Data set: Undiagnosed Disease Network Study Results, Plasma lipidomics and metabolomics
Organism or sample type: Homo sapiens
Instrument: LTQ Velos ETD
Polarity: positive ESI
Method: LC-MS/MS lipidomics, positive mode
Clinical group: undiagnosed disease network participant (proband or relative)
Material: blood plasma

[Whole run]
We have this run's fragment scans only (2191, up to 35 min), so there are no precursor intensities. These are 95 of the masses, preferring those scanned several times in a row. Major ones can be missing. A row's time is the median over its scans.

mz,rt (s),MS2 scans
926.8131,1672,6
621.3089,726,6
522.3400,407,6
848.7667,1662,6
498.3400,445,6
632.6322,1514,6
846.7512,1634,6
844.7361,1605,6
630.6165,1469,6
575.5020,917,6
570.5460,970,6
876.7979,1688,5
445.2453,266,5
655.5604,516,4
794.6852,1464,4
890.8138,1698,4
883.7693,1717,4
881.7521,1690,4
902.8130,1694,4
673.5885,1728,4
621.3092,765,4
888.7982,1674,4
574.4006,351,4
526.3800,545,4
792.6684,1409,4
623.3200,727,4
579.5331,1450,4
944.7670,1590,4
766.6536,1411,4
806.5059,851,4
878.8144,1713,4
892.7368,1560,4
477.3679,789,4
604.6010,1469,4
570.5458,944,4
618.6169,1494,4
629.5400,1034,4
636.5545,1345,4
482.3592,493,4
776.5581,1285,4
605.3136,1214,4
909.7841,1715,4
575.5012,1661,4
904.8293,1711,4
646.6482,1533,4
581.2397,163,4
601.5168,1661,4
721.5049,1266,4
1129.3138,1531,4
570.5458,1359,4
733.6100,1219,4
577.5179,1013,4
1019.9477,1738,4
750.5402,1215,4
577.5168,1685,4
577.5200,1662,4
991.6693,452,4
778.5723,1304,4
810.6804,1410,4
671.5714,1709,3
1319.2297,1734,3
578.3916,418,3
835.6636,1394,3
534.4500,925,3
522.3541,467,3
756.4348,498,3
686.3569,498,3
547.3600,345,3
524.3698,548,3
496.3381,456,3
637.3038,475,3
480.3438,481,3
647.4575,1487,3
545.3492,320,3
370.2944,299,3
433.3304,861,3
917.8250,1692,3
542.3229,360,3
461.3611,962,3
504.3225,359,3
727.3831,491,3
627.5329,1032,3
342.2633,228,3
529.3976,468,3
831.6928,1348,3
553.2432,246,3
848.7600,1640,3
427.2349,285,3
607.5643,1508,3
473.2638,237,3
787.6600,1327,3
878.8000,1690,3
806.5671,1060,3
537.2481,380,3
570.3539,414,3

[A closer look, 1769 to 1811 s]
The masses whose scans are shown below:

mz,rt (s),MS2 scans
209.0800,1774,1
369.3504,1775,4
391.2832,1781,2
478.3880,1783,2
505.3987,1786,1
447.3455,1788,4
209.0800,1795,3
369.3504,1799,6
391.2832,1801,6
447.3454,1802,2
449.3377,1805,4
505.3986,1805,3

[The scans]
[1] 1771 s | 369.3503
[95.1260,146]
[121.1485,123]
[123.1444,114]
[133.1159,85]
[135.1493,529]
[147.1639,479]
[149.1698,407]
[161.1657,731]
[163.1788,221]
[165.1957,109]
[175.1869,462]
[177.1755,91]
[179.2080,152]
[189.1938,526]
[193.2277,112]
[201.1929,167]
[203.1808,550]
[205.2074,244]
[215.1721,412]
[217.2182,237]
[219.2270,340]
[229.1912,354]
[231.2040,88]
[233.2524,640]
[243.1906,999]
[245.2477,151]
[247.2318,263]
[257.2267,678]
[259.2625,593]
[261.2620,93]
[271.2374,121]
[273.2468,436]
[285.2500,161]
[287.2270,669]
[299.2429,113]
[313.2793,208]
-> Ion formula probably C27H45+. A better scan would help confirm this. Much of the strong signal is not assigned to this ion.

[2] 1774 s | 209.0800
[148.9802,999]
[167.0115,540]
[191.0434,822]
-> Ion formula probably C11H13O4+. A better scan would help confirm this. Much of the strong signal is not assigned to this ion.

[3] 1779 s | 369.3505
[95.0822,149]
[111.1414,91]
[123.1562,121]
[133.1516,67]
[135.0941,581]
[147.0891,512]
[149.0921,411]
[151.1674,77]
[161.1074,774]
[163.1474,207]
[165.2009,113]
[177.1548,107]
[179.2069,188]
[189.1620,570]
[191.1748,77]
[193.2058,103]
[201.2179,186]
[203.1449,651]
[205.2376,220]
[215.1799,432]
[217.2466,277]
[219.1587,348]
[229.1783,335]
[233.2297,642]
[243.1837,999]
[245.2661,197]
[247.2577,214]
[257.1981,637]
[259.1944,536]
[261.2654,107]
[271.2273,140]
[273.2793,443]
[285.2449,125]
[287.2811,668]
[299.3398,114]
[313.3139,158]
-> Ion formula probably C27H45+. A better scan would help confirm this. Much of the strong signal is not assigned to this ion.

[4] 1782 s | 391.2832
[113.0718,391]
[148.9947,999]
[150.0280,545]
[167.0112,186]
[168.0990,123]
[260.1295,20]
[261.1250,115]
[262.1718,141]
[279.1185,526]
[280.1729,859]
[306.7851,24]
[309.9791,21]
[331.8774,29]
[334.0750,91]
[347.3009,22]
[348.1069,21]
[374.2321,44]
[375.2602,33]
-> Ion formula C24H39O4+; adduct and structure open. A better scan would help confirm this. Much of the strong signal is not assigned to this ion.

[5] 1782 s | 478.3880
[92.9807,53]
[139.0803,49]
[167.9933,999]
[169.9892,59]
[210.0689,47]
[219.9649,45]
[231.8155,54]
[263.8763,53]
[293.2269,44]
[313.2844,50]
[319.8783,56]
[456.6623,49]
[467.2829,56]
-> Ion formula probably C29H52NO4+. A better scan would help confirm this.

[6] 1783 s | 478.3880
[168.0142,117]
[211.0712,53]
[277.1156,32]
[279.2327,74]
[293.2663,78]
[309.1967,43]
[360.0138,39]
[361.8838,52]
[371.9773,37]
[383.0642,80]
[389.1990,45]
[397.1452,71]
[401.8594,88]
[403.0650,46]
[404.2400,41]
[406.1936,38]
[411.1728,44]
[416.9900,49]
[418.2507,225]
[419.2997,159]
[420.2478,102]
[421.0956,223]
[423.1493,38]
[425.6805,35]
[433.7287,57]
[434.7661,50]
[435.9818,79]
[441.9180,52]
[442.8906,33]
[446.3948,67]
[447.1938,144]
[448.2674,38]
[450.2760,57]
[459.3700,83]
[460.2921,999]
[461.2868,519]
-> Ion formula probably C29H52NO4+. Much of the strong signal is not assigned to this ion.

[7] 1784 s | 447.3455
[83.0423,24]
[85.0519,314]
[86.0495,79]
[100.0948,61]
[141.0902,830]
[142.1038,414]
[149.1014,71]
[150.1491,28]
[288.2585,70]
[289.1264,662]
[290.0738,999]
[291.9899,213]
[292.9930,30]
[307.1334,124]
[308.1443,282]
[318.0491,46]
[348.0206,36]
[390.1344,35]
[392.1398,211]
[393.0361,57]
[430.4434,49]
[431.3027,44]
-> Ion formula probably C28H47O4+. Much of the strong signal is not assigned to this ion.

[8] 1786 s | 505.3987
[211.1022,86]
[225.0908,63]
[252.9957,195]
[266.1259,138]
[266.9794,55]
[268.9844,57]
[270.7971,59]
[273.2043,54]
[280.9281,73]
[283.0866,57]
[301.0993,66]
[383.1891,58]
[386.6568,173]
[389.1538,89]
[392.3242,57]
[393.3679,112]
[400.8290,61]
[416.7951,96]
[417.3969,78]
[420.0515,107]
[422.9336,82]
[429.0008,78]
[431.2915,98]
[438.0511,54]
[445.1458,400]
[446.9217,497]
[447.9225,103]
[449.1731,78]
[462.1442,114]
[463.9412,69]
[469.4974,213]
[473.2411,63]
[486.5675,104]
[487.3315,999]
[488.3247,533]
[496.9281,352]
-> Ion formula probably C30H53N2O4+. A better scan would help confirm this. Much of the strong signal is not assigned to this ion.

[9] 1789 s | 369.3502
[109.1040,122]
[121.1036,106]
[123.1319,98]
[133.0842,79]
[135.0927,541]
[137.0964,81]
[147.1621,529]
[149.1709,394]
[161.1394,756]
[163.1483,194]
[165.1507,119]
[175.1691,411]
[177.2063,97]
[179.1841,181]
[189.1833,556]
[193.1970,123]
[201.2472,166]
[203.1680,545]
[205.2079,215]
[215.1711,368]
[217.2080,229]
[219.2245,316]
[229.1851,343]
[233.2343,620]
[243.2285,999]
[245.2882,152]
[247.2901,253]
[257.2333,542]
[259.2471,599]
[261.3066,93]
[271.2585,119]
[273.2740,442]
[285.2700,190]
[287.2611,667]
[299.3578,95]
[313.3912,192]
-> Ion formula probably C27H45+. A better scan would help confirm this. Much of the strong signal is not assigned to this ion.

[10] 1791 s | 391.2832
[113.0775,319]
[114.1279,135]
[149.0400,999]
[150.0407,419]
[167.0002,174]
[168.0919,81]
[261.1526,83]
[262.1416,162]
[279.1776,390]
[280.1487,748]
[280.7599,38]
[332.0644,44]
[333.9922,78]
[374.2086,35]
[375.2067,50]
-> Ion formula probably C24H39O4+. A better scan would help confirm this. Much of the strong signal is not assigned to this ion.

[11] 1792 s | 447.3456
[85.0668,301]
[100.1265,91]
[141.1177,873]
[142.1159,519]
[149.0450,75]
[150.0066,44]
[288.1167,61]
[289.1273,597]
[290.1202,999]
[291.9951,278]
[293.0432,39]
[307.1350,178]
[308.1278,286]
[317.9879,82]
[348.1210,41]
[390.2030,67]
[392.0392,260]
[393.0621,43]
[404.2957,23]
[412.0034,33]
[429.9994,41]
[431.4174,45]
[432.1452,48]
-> Ion formula probably C28H47O4+. A better scan would help confirm this. Much of the strong signal is not assigned to this ion.

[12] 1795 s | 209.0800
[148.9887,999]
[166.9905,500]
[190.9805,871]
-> Ion formula probably C11H13O4+. Much of the strong signal is not assigned to this ion.

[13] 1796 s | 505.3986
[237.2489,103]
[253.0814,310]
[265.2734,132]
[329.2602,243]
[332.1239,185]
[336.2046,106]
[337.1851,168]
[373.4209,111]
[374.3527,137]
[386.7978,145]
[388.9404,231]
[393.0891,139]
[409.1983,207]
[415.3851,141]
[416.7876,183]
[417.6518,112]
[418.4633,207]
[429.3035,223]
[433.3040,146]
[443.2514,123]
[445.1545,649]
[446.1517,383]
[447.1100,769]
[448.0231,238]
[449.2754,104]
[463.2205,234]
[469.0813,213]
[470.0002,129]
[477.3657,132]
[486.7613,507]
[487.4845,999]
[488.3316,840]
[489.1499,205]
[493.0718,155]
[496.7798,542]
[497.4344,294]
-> Ion formula probably C30H53N2O4+. A better scan would help confirm this. Much of the strong signal is not assigned to this ion.

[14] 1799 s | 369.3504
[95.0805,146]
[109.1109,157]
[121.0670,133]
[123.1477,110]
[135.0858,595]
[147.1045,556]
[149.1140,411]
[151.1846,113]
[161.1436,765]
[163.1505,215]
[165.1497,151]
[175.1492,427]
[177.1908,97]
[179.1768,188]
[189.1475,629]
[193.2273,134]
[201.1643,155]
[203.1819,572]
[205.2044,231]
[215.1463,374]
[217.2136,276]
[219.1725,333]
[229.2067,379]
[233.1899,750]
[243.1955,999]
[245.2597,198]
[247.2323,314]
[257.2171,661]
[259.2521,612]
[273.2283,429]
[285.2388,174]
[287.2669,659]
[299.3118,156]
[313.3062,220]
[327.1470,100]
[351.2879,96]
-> Ion formula C27H45+; adduct and structure open. A better scan would help confirm this. Much of the strong signal is not assigned to this ion.

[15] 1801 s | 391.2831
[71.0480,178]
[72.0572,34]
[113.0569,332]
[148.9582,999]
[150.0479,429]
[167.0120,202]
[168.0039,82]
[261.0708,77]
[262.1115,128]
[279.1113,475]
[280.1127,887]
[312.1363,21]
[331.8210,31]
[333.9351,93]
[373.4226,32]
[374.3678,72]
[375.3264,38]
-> Ion formula probably C24H39O4+. A better scan would help confirm this. Much of the strong signal is not assigned to this ion.

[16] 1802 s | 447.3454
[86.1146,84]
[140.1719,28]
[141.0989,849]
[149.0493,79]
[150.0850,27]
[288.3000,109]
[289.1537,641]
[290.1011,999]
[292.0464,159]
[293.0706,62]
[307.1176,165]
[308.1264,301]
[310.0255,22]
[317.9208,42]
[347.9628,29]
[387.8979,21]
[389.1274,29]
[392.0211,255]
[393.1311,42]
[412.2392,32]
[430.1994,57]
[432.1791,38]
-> Ion formula probably C28H47O4+. A better scan would help confirm this. Much of the strong signal is not assigned to this ion.

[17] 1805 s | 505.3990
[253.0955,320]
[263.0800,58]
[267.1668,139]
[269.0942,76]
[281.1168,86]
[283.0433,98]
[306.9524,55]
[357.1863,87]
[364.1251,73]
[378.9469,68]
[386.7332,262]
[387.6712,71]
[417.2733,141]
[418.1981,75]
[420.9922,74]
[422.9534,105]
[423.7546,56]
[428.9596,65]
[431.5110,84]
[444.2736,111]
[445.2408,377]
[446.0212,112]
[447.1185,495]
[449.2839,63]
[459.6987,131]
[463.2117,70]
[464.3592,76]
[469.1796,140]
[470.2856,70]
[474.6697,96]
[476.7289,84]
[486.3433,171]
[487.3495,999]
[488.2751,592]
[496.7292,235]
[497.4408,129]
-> Ion formula probably C30H53N2O4+. A better scan would help confirm this.

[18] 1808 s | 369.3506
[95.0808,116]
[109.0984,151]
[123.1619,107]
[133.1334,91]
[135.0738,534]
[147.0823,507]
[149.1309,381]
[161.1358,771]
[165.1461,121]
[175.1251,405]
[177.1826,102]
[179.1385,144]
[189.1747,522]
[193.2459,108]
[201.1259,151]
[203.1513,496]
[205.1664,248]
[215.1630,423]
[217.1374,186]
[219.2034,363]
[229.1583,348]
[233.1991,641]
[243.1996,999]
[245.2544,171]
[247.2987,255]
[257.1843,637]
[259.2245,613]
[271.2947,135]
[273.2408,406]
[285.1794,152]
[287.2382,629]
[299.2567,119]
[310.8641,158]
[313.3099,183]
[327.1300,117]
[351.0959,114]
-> Ion formula probably C27H45+. A better scan would help confirm this. Much of the strong signal is not assigned to this ion.

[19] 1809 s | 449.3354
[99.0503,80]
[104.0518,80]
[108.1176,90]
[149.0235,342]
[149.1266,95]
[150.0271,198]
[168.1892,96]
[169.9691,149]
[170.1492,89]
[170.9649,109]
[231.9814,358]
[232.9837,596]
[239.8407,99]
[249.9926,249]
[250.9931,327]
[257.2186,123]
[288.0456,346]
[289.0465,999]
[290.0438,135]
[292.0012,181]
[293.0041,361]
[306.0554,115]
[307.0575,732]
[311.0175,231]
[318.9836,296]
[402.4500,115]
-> Ion formula probably C26H45N2O4+. A better scan would help confirm this. Much of the strong signal is not assigned to this ion.

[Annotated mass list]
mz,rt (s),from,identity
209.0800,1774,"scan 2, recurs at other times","tentatively C11H13O4+ (the spectrum may be mixed) (perhaps background, or a peak's tail)"
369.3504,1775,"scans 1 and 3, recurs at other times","tentatively C27H45+ (the spectrum may be mixed) (perhaps background, or a peak's tail)"
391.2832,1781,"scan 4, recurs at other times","probably C24H39O4+ (the spectrum may be mixed) (perhaps background, or a peak's tail)"
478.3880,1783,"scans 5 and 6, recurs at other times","tentatively C29H52NO4+ (perhaps background, or a peak's tail)"
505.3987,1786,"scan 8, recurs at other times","tentatively C30H53N2O4+ (the spectrum may be mixed) (perhaps background, or a peak's tail)"
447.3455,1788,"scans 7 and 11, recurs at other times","tentatively C28H47O4+ (the spectrum may be mixed) (perhaps background, or a peak's tail)"
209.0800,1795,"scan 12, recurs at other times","tentatively C11H13O4+ (the spectrum may be mixed) (perhaps background, or a peak's tail)"
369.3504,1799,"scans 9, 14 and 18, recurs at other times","tentatively C27H45+ (the spectrum may be mixed) (perhaps background, or a peak's tail)"
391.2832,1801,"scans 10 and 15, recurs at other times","tentatively C24H39O4+ (the spectrum may be mixed) (perhaps background, or a peak's tail)"
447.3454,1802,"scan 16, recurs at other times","tentatively C28H47O4+ (the spectrum may be mixed) (perhaps background, or a peak's tail)"
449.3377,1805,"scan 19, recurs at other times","tentatively C26H45N2O4+ (the spectrum may be mixed) (perhaps background, or a peak's tail)"
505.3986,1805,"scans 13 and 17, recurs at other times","tentatively C30H53N2O4+ (the spectrum may be mixed) (perhaps background, or a peak's tail)"